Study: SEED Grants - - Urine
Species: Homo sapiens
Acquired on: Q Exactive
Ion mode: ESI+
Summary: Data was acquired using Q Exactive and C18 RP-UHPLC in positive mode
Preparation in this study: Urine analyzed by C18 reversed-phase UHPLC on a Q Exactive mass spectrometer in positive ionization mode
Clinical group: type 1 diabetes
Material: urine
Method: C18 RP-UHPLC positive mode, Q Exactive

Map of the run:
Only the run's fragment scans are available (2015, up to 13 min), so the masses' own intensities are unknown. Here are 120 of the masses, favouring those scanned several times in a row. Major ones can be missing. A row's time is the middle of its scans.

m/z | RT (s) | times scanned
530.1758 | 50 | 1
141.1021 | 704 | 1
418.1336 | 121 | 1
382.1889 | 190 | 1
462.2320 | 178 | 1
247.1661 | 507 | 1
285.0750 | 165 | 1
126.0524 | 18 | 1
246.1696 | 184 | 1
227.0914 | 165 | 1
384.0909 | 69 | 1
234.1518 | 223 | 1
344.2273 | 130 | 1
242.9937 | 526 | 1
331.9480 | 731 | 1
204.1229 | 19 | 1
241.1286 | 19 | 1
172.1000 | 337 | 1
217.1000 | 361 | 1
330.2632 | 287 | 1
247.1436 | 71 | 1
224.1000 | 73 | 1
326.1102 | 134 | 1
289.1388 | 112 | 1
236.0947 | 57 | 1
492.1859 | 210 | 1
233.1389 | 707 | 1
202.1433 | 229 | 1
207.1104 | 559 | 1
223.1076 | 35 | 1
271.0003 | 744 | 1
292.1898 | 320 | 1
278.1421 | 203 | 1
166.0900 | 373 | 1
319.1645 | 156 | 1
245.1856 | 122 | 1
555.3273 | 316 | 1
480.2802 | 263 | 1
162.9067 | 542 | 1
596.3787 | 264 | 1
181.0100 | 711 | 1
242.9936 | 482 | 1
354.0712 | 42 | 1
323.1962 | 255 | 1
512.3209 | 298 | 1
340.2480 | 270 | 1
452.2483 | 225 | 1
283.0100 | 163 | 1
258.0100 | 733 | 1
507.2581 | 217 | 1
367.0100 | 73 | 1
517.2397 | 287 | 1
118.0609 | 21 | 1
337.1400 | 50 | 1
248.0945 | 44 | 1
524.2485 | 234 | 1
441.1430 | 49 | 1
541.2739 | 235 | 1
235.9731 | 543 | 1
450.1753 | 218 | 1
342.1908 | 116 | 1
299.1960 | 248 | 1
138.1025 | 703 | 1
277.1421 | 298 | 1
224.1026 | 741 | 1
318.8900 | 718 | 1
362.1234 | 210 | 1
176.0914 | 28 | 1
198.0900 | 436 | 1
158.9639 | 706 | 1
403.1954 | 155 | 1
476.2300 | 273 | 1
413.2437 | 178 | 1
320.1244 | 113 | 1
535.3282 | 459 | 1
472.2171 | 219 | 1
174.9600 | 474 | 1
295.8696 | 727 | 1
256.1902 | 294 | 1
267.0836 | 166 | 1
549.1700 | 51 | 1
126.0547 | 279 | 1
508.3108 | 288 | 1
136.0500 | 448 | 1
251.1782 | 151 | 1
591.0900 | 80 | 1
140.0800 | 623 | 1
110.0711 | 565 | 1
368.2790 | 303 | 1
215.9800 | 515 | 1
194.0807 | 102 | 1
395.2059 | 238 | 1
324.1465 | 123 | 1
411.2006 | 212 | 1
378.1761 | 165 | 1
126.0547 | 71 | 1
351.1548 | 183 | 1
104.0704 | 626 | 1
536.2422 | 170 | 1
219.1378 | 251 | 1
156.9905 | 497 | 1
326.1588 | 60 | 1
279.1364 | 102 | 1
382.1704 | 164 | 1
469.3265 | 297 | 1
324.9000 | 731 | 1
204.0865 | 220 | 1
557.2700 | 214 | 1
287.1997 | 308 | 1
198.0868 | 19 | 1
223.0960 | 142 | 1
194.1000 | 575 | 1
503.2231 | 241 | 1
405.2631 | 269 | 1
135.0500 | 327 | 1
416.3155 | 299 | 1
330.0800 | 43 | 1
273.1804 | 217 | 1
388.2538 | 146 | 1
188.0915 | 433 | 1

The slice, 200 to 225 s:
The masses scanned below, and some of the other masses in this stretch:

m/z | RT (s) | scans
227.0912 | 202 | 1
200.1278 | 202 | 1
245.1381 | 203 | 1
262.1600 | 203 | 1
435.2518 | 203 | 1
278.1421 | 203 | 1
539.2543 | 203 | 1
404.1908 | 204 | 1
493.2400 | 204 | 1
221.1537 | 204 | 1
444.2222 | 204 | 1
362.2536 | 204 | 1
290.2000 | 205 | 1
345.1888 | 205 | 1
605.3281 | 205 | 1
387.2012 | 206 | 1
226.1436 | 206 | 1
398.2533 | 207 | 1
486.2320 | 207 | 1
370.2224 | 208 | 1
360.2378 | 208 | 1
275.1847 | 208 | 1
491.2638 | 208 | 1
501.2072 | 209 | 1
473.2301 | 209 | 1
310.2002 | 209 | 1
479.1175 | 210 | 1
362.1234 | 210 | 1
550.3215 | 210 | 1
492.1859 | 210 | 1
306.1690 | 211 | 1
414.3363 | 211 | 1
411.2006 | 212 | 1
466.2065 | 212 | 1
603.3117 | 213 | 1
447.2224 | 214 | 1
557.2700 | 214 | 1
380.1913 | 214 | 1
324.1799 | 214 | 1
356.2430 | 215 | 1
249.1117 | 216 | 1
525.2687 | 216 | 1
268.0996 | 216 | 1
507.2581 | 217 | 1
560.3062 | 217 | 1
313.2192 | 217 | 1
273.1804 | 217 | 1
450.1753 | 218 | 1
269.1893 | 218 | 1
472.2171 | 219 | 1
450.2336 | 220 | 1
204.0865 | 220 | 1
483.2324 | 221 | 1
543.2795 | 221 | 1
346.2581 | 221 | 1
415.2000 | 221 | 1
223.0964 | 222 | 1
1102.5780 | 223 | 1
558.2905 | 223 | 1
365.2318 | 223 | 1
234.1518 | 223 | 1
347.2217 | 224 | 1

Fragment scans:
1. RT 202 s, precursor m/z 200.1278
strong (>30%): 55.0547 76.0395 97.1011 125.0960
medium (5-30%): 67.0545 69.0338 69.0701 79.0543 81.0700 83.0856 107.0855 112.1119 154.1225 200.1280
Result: Ion formula C10H18NO3+; adduct and structure open. Estimated probability 1.00. Class: Carboxylic acids and derivatives.
Assigned peaks: m/z 200.1280 C10H18NO3+ precursor; m/z 154.1225 C9H16NO+ (CH2O2 lost); m/z 125.0960 C8H13O+ (C2H5NO2 lost); m/z 112.1119 C7H14N+ (C3H4O3 lost); m/z 107.0855 C8H11+ (C2H7NO3 lost); m/z 97.1011 C7H13+ (C3H5NO3 lost); m/z 83.0856 C6H11+ (C4H7NO3 lost); m/z 81.0700 C6H9+ (C4H9NO3 lost); m/z 79.0543 C6H7+ (C4H11NO3 lost); m/z 76.0395 C2H6NO2+ (C8H12O lost); m/z 69.0701 C5H9+ (C5H9NO3 lost); m/z 69.0338 C4H5O+ (C6H13NO2 lost); m/z 67.0545 C5H7+ (C5H11NO3 lost); m/z 55.0547 C4H7+ (C6H11NO3 lost)

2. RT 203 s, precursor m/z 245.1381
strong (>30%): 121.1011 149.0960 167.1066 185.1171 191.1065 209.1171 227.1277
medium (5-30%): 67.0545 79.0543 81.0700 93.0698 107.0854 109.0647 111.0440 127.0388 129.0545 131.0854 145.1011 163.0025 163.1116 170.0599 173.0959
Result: Ion formula C12H21O5+; adduct and structure open. Estimated probability 1.00.
Assigned peaks: m/z 227.1277 C12H19O4+ (H2O lost); m/z 209.1171 C12H17O3+ (2 H2O lost); m/z 191.1065 C12H15O2+ (3 H2O lost); m/z 185.1171 C10H17O3+ (C2H4O2 lost); m/z 173.0959 C12H13O+; m/z 167.1066 C10H15O2+ (C2H6O3 lost); m/z 163.1116 C11H15O+; m/z 149.0960 C10H13O+; m/z 145.1011 C11H13+; m/z 131.0854 C10H11+; m/z 129.0545 C6H9O3+ (C6H12O2 lost); m/z 127.0388 C6H7O3+ (C6H14O2 lost); m/z 121.1011 C9H13+ (C3H8O5 lost); m/z 111.0440 C6H7O2+ (C6H14O3 lost); m/z 109.0647 C7H9O+ (C5H12O4 lost); m/z 107.0854 C8H11+ (C4H10O5 lost); m/z 93.0698 C7H9+ (C5H12O5 lost); m/z 81.0700 C6H9+ (C6H12O5 lost); m/z 79.0543 C6H7+ (C6H14O5 lost); m/z 67.0545 C5H7+ (C7H14O5 lost)

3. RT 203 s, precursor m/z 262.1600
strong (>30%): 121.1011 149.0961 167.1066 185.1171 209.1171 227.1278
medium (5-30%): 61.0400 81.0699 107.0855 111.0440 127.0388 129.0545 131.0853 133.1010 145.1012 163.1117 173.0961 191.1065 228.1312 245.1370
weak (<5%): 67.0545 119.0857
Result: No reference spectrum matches. No formula scored well. Small ions: 131.0853 C10H11+, 81.0699 C6H9+.

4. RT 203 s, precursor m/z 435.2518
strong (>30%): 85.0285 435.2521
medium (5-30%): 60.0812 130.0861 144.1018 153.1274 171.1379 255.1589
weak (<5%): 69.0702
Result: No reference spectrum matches. Formula candidates: C20H39N2O6S+ 0.22. Small ions: 171.1379 C10H19O2+, 153.1274 C10H17O+, 144.1018 C7H14NO2+, 130.0861 C6H12NO2+, 85.0285 C4H5O2+, 60.0812 C3H10N+.

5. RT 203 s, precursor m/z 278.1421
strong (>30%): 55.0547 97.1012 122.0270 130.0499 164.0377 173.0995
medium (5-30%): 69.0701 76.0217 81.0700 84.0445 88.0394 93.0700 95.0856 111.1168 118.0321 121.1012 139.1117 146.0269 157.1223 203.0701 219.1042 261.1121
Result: C12H24NO4S+; most likely C12H23NO4S as [M+H]+. No structure assigned. Estimated probability 0.98. Class: Carboxylic acids and derivatives.
Assigned peaks: m/z 219.1042 C10H19O3S+ (C2H5NO lost); m/z 173.0995 C9H17OS+ (C3H7NO3 lost); m/z 164.0377 C5H10NO3S+ (C7H14O lost); m/z 157.1223 C9H17O2+ (C3H7NO2S lost); m/z 146.0269 C5H8NO2S+ (C7H16O2 lost); m/z 139.1117 C9H15O+ (C3H9NO3S lost); m/z 130.0499 C5H8NO3+ (C7H16OS lost); m/z 122.0270 C3H8NO2S+ (C9H16O2 lost); m/z 121.1012 C9H13+; m/z 118.0321 C4H8NOS+ (C8H16O3 lost); m/z 111.1168 C8H15+ (C4H9NO4S lost); m/z 97.1012 C7H13+ (C5H11NO4S lost); m/z 95.0856 C7H11+ (C5H13NO4S lost); m/z 93.0700 C7H9+; m/z 88.0394 C3H6NO2+ (C9H18O2S lost); m/z 84.0445 C4H6NO+ (C8H18O3S lost); m/z 81.0700 C6H9+ (C6H15NO4S lost); m/z 76.0217 C2H6NS+; m/z 69.0701 C5H9+; m/z 55.0547 C4H7+

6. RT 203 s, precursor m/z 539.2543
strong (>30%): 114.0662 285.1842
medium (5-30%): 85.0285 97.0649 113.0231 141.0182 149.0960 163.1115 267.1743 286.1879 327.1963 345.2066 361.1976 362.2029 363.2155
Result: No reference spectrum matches. No formula scored well. Small ions: 163.1115 C11H15O+, 149.0960 C10H13O+, 141.0182 C6H5O4+, 114.0662 C4H8N3O+, 113.0231 C5H5O3+, 97.0649 C6H9O+, 85.0285 C4H5O2+.

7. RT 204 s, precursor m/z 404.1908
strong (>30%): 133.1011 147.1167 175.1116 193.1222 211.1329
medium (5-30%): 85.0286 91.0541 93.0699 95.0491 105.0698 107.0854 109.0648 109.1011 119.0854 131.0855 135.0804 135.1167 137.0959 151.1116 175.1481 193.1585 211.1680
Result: C18H30NO9+; most likely C18H26O9 as [M+NH4]+. No structure assigned. Estimated probability 0.95.
Assigned peaks: m/z 211.1329 C12H19O3+ (C6H11NO6 lost); m/z 193.1585 C13H21O+; m/z 193.1222 C12H17O2+; m/z 175.1481 C13H19+; m/z 175.1116 C12H15O+; m/z 151.1116 C10H15O+; m/z 147.1167 C11H15+; m/z 137.0959 C9H13O+; m/z 135.1167 C10H15+; m/z 135.0804 C9H11O+; m/z 133.1011 C10H13+; m/z 131.0855 C10H11+; m/z 119.0854 C9H11+; m/z 109.1011 C8H13+; m/z 109.0648 C7H9O+; m/z 107.0854 C8H11+; m/z 105.0698 C8H9+; m/z 95.0491 C6H7O+; m/z 93.0699 C7H9+; m/z 91.0541 C7H7+; m/z 85.0286 C4H5O2+

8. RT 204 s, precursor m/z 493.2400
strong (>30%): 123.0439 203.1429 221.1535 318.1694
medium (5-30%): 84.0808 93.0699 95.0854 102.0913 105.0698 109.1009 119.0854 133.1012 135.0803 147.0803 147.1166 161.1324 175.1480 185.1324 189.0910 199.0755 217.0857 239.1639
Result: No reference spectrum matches. No formula scored well. Small ions: 161.1324 C12H17+, 147.1166 C11H15+, 135.0803 C9H11O+, 133.1012 C10H13+, 123.0439 C7H7O2+, 119.0854 C9H11+, 109.1009 C8H13+, 105.0698 C8H9+, 102.0913 C5H12NO+, 95.0854 C7H11+, 93.0699 C7H9+, 84.0808 C5H10N+.

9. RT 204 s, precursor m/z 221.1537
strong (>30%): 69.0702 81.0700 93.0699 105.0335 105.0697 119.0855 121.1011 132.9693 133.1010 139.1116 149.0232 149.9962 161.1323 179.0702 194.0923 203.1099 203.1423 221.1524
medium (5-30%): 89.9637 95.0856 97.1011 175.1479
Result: Ion formula C14H21O2+; adduct and structure open. Estimated probability 0.98.
Assigned peaks: m/z 221.1524 C14H21O2+ precursor; m/z 203.1423 C14H19O+ (H2O lost); m/z 175.1479 C13H19+ (CH2O2 lost); m/z 161.1323 C12H17+ (C2H4O2 lost); m/z 139.1116 C9H15O+ (C5H6O lost); m/z 133.1010 C10H13+ (C4H8O2 lost); m/z 121.1011 C9H13+ (C5H8O2 lost); m/z 119.0855 C9H11+ (C5H10O2 lost); m/z 105.0697 C8H9+ (C6H12O2 lost); m/z 105.0335 C7H5O+ (C7H16O lost); m/z 97.1011 C7H13+ (C7H8O2 lost); m/z 95.0856 C7H11+ (C7H10O2 lost); m/z 93.0699 C7H9+ (C7H12O2 lost); m/z 81.0700 C6H9+ (C8H12O2 lost); m/z 69.0702 C5H9+ (C9H12O2 lost)

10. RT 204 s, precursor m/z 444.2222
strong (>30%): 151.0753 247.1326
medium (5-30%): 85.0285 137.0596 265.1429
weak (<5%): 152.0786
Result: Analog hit: a known compound | COc1c(CCC(=O)O)cccc1OC1OC(CO)C(O)C(O)C1O | [M+NH4]+ | delta +68.0626 | +C5H8. Ion C21H34NO9+, neutral C21H30O9. Treat the relationship as a lead only.
Assigned peaks: m/z 265.1429 C15H21O4+ (C6H13NO5 lost); m/z 247.1326 C15H19O3+ (C6H15NO6 lost); m/z 151.0753 C9H11O2+; m/z 137.0596 C8H9O2+; m/z 85.0285 C4H5O2+

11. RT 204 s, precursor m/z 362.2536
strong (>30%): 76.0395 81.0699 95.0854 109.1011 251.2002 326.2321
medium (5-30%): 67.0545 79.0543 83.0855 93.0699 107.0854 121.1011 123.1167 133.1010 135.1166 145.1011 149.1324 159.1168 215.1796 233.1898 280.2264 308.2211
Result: C18H36NO6+; most likely C18H35NO6 as [M+H]+. No structure assigned. Estimated probability 0.99. Class: Carboxylic acids and derivatives.
Candidates for C18H35NO6 [M+H]+, with the chance of each: O=C(O)CNC(=O)CCCCCCCC(O)C(O)CCCCCCO (in silico) (0.16); none of these (0.84)
Assigned peaks: m/z 326.2321 C18H32NO4+ (2 H2O lost); m/z 308.2211 C18H30NO3+ (3 H2O lost); m/z 280.2264 C17H30NO2+; m/z 251.2002 C16H27O2+; m/z 233.1898 C16H25O+; m/z 215.1796 C16H23+; m/z 159.1168 C12H15+; m/z 149.1324 C11H17+; m/z 145.1011 C11H13+; m/z 135.1166 C10H15+; m/z 133.1010 C10H13+; m/z 123.1167 C9H15+; m/z 121.1011 C9H13+; m/z 109.1011 C8H13+; m/z 107.0854 C8H11+; m/z 95.0854 C7H11+; m/z 93.0699 C7H9+; m/z 83.0855 C6H11+; m/z 81.0699 C6H9+; m/z 79.0543 C6H7+; m/z 76.0395 C2H6NO2+; m/z 67.0545 C5H7+

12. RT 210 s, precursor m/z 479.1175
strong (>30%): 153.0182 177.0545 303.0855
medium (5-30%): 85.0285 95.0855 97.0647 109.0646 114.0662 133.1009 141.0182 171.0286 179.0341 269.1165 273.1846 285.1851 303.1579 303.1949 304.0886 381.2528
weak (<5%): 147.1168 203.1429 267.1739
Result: Ion formula C22H23O12+; adduct and structure open. Estimated probability 0.99. Class: Flavonoids.
Assigned peaks: m/z 303.0855 C16H15O6+ (C6H8O6 lost); m/z 269.1165 C17H17O3+; m/z 203.1429 C14H19O+; m/z 179.0341 C9H7O4+; m/z 177.0545 C10H9O3+; m/z 171.0286 C7H7O5+; m/z 153.0182 C7H5O4+; m/z 147.1168 C11H15+; m/z 141.0182 C6H5O4+; m/z 133.1009 C10H13+; m/z 109.0646 C7H9O+; m/z 97.0647 C6H9O+; m/z 95.0855 C7H11+; m/z 85.0285 C4H5O2+

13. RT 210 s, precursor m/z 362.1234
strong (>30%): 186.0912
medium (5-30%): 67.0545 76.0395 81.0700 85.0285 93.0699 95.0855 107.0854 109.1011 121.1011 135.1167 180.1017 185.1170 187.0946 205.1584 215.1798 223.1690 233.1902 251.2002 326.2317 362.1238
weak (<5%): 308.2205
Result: Best ion formula, uncertain: C18H20NO7+. Estimated probability 0.59.
Assigned peaks: m/z 362.1238 C18H20NO7+ precursor; m/z 186.0912 C12H12NO+ (C6H8O6 lost); m/z 180.1017 C10H14NO2+ (C8H6O5 lost); m/z 135.1167 C10H15+; m/z 121.1011 C9H13+; m/z 109.1011 C8H13+; m/z 107.0854 C8H11+; m/z 95.0855 C7H11+; m/z 93.0699 C7H9+; m/z 85.0285 C4H5O2+; m/z 81.0700 C6H9+; m/z 76.0395 C2H6NO2+; m/z 67.0545 C5H7+

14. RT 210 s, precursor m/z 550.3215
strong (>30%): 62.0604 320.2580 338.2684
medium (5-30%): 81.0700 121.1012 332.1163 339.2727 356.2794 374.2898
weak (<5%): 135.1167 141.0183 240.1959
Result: Ion formula C26H48NO11+; adduct and structure open. Estimated probability 0.99.
Assigned peaks: m/z 374.2898 C20H40NO5+ (C6H8O6 lost); m/z 356.2794 C20H38NO4+ (C6H10O7 lost); m/z 338.2684 C20H36NO3+; m/z 320.2580 C20H34NO2+; m/z 240.1959 C14H26NO2+; m/z 141.0183 C6H5O4+; m/z 135.1167 C10H15+; m/z 121.1012 C9H13+; m/z 81.0700 C6H9+; m/z 62.0604 C2H8NO+

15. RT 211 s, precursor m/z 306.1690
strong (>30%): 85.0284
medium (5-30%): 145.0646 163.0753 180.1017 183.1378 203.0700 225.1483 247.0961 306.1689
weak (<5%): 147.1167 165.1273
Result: Ion formula C17H24NO4+; adduct and structure open. Estimated probability 0.94.
Assigned peaks: m/z 306.1689 C17H24NO4+ precursor; m/z 247.0961 C14H15O4+ (C3H9N lost); m/z 225.1483 C13H21O3+ (C4H3NO lost); m/z 203.0700 C12H11O3+ (C5H13NO lost); m/z 183.1378 C11H19O2+ (C6H5NO2 lost); m/z 180.1017 C10H14NO2+ (C7H10O2 lost); m/z 165.1273 C11H17O+ (C6H7NO3 lost); m/z 163.0753 C10H11O2+ (C7H13NO2 lost); m/z 147.1167 C11H15+ (C6H9NO4 lost); m/z 145.0646 C10H9O+ (C7H15NO3 lost); m/z 85.0284 C4H5O2+

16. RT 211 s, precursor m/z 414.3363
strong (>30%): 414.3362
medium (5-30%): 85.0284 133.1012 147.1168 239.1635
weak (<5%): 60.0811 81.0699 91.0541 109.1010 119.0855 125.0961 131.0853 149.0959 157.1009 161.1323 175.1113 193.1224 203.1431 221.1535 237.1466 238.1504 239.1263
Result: Best ion formula, uncertain: C27H44NO2+. Another ion of the same compound would help confirm this. Estimated probability 0.55.
Assigned peaks: m/z 414.3362 C27H44NO2+ precursor; m/z 221.1535 C14H21O2+ (C13H23N lost); m/z 203.1431 C14H19O+; m/z 193.1224 C12H17O2+; m/z 175.1113 C12H15O+; m/z 161.1323 C12H17+; m/z 157.1009 C12H13+; m/z 149.0959 C10H13O+; m/z 147.1168 C11H15+; m/z 133.1012 C10H13+; m/z 131.0853 C10H11+; m/z 125.0961 C8H13O+; m/z 119.0855 C9H11+; m/z 109.1010 C8H13+; m/z 91.0541 C7H7+; m/z 85.0284 C4H5O2+; m/z 81.0699 C6H9+; m/z 60.0811 C3H10N+

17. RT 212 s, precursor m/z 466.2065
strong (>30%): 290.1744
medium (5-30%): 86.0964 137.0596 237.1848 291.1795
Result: C23H32NO9+; most likely C23H31NO9 as [M+H]+. No structure assigned. Estimated probability 0.92.
Assigned peaks: m/z 290.1744 C17H24NO3+ (C6H8O6 lost); m/z 237.1848 C15H25O2+; m/z 137.0596 C8H9O2+; m/z 86.0964 C5H12N+

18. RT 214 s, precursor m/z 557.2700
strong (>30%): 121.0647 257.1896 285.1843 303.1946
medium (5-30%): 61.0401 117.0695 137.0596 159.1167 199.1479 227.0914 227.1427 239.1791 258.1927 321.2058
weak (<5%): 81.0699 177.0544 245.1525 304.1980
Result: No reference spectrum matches. Formula candidates: C26H41N2O11+ 0.45. Small ions: 159.1167 C12H15+, 121.0647 C8H9O+, 117.0695 C9H9+.

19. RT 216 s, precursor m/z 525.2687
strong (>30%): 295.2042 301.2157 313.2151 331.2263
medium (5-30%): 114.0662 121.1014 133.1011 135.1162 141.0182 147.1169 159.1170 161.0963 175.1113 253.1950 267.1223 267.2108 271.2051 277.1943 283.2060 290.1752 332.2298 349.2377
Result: C27H41O10+; most likely C27H40O10 as [M+H]+. No structure assigned. Estimated probability 0.90. Class: Steroids and steroid derivatives.
Candidates, with the chance of each: CC12CC(=O)C3C(CCC4CC(OC5OC(C(=O)O)C(O)C(O)C5O)CCC43C)C1CCC2C(=O)CO as [M+H]+ (0.17); Cortolone-3-glucuronide, CC12CC(OC3OC(C(=O)O)C(O)C(O)C3O)CCC1CCC1C2C(=O)CC2(C)C1CCC2(O)C(O)CO as [M+H-H2O]+ (0.11); CC12CC(=O)C3C(CCC4CC(O)CCC43C)C1CCC2C(=O)COC1OC(C(=O)O)C(O)C(O)C1O as [M+H]+ (0.10); none of these (0.62)
Assigned peaks: m/z 349.2377 C21H33O4+ (C6H8O6 lost); m/z 331.2263 C21H31O3+ (C6H10O7 lost); m/z 313.2151 C21H29O2+; m/z 301.2157 C20H29O2+; m/z 295.2042 C21H27O+; m/z 283.2060 C20H27O+; m/z 277.1943 C21H25+; m/z 271.2051 C19H27O+; m/z 267.2108 C20H27+; m/z 267.1223 C14H19O5+; m/z 253.1950 C19H25+; m/z 175.1113 C12H15O+; m/z 161.0963 C11H13O+; m/z 159.1170 C12H15+; m/z 147.1169 C11H15+; m/z 141.0182 C6H5O4+; m/z 135.1162 C10H15+; m/z 133.1011 C10H13+; m/z 121.1014 C9H13+

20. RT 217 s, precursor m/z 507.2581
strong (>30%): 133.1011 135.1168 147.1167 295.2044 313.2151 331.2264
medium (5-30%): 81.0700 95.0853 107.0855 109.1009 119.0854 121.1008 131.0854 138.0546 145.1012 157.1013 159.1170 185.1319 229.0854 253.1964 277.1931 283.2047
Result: Elutes with scan 19, and the two masses fit one molecule, C27H40O10, as [M+H]+ there and [M+H-H2O]+ here. The ion is then C27H39O9+.
Candidates, with the chance of each: Cortolone-3-glucuronide, CC12CC(OC3OC(C(=O)O)C(O)C(O)C3O)CCC1CCC1C2C(=O)CC2(C)C1CCC2(O)C(O)CO as [M+H-2H2O]+ (0.18); CC12CCC(OC3OC(C(=O)O)C(O)C(O)C3O)CC1CCC1C2C(O)CC2(C)C1CCC2(O)C(=O)CO as [M+H-2H2O]+ (0.11); CC12CC(=O)C3C(CCC4CC(OC5OC(C(=O)O)C(O)C(O)C5O)CCC43C)C1CCC2C(=O)CO as [M+H-H2O]+ (0.06); CC12CC(=O)C3C(CCC4CC(O)CCC43C)C1CCC2C(=O)COC1OC(C(=O)O)C(O)C(O)C1O as [M+H-H2O]+ (0.04); none of these (0.61)
Assigned peaks: m/z 331.2264 C21H31O3+ (C6H8O6 lost); m/z 313.2151 C21H29O2+ (C6H10O7 lost); m/z 295.2044 C21H27O+; m/z 283.2047 C20H27O+; m/z 229.0854 C14H13O3+; m/z 185.1319 C14H17+; m/z 159.1170 C12H15+; m/z 157.1013 C12H13+; m/z 147.1167 C11H15+; m/z 145.1012 C11H13+; m/z 135.1168 C10H15+; m/z 133.1011 C10H13+; m/z 131.0854 C10H11+; m/z 121.1008 C9H13+; m/z 119.0854 C9H11+; m/z 109.1009 C8H13+; m/z 107.0855 C8H11+; m/z 95.0853 C7H11+; m/z 81.0700 C6H9+

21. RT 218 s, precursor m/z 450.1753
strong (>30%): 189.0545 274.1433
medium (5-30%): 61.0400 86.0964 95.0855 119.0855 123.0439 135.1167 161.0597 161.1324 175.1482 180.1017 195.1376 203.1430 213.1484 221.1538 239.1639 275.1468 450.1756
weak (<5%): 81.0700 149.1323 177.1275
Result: C22H28NO9+; most likely C22H27NO9 as [M+H]+. No structure assigned. Estimated probability 0.97.
Candidates for C22H27NO9 [M+H]+, with the chance of each: O=C(O)C1OC(Oc2cc(C=CC=CC(=O)N3CCCCC3)ccc2O)C(O)C(O)C1O (0.19); O=C(O)C1OC(Oc2ccc(C=CC=CC(=O)N3CCCCC3)cc2O)C(O)C(O)C1O (in silico) (0.07); none of these (0.74)
Assigned peaks: m/z 450.1756 C22H28NO9+ precursor; m/z 274.1433 C16H20NO3+ (C6H8O6 lost); m/z 239.1639 C14H23O3+; m/z 221.1538 C14H21O2+; m/z 213.1484 C12H21O3+; m/z 203.1430 C14H19O+; m/z 195.1376 C12H19O2+; m/z 189.0545 C11H9O3+; m/z 180.1017 C10H14NO2+; m/z 177.1275 C12H17O+; m/z 175.1482 C13H19+; m/z 161.1324 C12H17+; m/z 161.0597 C10H9O2+; m/z 149.1323 C11H17+; m/z 135.1167 C10H15+; m/z 123.0439 C7H7O2+; m/z 119.0855 C9H11+; m/z 95.0855 C7H11+; m/z 86.0964 C5H12N+; m/z 81.0700 C6H9+

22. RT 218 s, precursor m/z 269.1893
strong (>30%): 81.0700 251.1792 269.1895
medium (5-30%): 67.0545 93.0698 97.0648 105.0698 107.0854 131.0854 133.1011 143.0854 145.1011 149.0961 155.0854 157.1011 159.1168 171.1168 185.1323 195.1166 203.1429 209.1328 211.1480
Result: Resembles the [M+H-H2O]+ spectrum of Dehydroepiandrosterone (CC12CCC3C(CC=C4CC(O)CCC43C)C1CCC2=O, m/z 271.2056); the precursor differs by -H2. Ion formula C19H25O+. The scaffold is a hypothesis.
Assigned peaks: m/z 269.1895 C19H25O+ precursor; m/z 251.1792 C19H23+ (H2O lost); m/z 211.1480 C16H19+ (C3H6O lost); m/z 209.1328 C16H17+ (C3H8O lost); m/z 195.1166 C15H15+ (C4H10O lost); m/z 185.1323 C14H17+ (C5H8O lost); m/z 171.1168 C13H15+ (C6H10O lost); m/z 159.1168 C12H15+ (C7H10O lost); m/z 157.1011 C12H13+ (C7H12O lost); m/z 155.0854 C12H11+ (C7H14O lost); m/z 145.1011 C11H13+ (C8H12O lost); m/z 143.0854 C11H11+ (C8H14O lost); m/z 133.1011 C10H13+ (C9H12O lost); m/z 131.0854 C10H11+ (C9H14O lost); m/z 107.0854 C8H11+ (C11H14O lost); m/z 105.0698 C8H9+ (C11H16O lost); m/z 97.0648 C6H9O+ (C13H16 lost); m/z 93.0698 C7H9+ (C12H16O lost); m/z 81.0700 C6H9+ (C13H16O lost); m/z 67.0545 C5H7+

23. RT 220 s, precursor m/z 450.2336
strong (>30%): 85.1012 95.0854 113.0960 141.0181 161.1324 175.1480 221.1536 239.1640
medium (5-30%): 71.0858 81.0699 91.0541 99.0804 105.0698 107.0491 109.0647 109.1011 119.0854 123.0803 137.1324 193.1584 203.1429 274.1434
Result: C20H36NO10+; most likely C20H32O10 as [M+NH4]+. No structure assigned. Estimated probability 0.93.
Assigned peaks: m/z 239.1640 C14H23O3+; m/z 221.1536 C14H21O2+; m/z 203.1429 C14H19O+; m/z 193.1584 C13H21O+; m/z 175.1480 C13H19+; m/z 161.1324 C12H17+; m/z 141.0181 C6H5O4+; m/z 137.1324 C10H17+; m/z 123.0803 C8H11O+; m/z 119.0854 C9H11+; m/z 113.0960 C7H13O+; m/z 109.1011 C8H13+; m/z 109.0647 C7H9O+; m/z 107.0491 C7H7O+; m/z 105.0698 C8H9+; m/z 99.0804 C6H11O+; m/z 95.0854 C7H11+; m/z 91.0541 C7H7+; m/z 85.1012 C6H13+; m/z 81.0699 C6H9+; m/z 71.0858 C5H11+

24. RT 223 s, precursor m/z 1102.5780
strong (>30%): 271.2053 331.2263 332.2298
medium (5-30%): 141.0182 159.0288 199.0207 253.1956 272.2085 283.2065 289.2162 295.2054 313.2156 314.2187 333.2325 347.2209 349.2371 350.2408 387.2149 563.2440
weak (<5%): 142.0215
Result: C54H88NO22+; most likely C27H42O11 as [2M+NH4]+. No structure assigned. Another ion of the same compound would help confirm this. Estimated probability 0.86.
Assigned peaks: m/z 387.2149 C23H31O5+; m/z 349.2371 C21H33O4+; m/z 347.2209 C21H31O4+; m/z 331.2263 C21H31O3+; m/z 313.2156 C21H29O2+; m/z 295.2054 C21H27O+; m/z 289.2162 C19H29O2+; m/z 283.2065 C20H27O+; m/z 271.2053 C19H27O+; m/z 253.1956 C19H25+; m/z 159.0288 C6H7O5+; m/z 141.0182 C6H5O4+

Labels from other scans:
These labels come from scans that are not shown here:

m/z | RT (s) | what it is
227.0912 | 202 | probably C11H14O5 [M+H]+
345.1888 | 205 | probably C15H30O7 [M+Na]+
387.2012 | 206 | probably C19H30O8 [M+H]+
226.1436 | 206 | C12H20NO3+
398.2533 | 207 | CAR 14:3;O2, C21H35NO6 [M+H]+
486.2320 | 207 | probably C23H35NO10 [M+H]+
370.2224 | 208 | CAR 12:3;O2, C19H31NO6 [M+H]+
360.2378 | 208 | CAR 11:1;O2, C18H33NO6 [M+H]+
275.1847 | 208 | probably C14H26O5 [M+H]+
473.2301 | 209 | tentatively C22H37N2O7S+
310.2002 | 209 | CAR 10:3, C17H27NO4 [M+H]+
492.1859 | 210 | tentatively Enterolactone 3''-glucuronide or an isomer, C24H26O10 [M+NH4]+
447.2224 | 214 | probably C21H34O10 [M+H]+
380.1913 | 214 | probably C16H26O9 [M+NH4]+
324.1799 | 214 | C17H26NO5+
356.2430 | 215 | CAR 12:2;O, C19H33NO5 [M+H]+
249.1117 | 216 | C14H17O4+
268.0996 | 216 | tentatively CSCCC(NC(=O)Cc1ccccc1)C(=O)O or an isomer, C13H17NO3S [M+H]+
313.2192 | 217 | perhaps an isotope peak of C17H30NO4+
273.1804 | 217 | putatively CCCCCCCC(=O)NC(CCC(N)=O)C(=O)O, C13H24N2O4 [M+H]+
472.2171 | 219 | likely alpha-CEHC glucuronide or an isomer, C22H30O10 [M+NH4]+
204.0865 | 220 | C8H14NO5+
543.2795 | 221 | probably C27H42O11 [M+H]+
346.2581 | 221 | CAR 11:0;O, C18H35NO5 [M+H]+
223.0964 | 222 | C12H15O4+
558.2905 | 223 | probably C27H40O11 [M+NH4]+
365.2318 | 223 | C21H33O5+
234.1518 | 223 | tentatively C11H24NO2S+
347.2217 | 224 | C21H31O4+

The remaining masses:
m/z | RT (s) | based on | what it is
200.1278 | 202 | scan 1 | C10H18NO3+
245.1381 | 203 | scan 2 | C12H21O5+
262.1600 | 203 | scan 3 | unknown
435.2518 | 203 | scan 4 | unknown
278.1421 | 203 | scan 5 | probably C12H23NO4S [M+H]+
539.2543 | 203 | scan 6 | unknown
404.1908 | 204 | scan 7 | probably C18H26O9 [M+NH4]+
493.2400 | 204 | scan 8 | unknown
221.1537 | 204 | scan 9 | C14H21O2+
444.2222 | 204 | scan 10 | probably C21H30O9 [M+NH4]+
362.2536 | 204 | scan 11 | probably C18H35NO6 [M+H]+
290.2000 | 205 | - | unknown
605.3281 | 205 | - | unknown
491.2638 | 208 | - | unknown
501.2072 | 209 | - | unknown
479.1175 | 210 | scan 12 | C22H23O12+
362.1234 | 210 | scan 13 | tentatively C18H20NO7+
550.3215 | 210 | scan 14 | C26H48NO11+
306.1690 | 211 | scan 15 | C17H24NO4+
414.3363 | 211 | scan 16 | tentatively C27H44NO2+
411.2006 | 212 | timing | probably [M+H-2H2O]+ of the molecule that gives 447.2224 (C21H34O10)
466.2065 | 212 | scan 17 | probably C23H31NO9 [M+H]+
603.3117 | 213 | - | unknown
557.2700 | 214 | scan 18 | unknown
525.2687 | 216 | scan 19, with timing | probably [M+H-H2O]+ of the molecule that gives 543.2795 (C27H42O11)
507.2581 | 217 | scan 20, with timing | probably [M+H-2H2O]+ of the molecule that gives 543.2795 (C27H42O11)
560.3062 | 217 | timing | probably [M+NH4]+ of the molecule that gives 543.2795 (C27H42O11)
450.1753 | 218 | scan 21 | probably C22H27NO9 [M+H]+
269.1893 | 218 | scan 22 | C19H25O+
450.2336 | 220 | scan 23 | probably C20H32O10 [M+NH4]+
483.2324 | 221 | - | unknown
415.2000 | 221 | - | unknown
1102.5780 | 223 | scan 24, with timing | probably [2M+NH4]+ of the molecule that gives 543.2795 (C27H42O11)

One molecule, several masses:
- At 214 s, 2 masses probably come from one molecule, C21H34O10: 447.2224 [M+H]+ and 411.2006 [M+H-2H2O]+.
- At 221 s, 5 masses probably come from one molecule, C27H42O11: 543.2795 [M+H]+, 560.3062 [M+NH4]+, 525.2687 [M+H-H2O]+, 507.2581 [M+H-2H2O]+ and 1102.5780 [2M+NH4]+.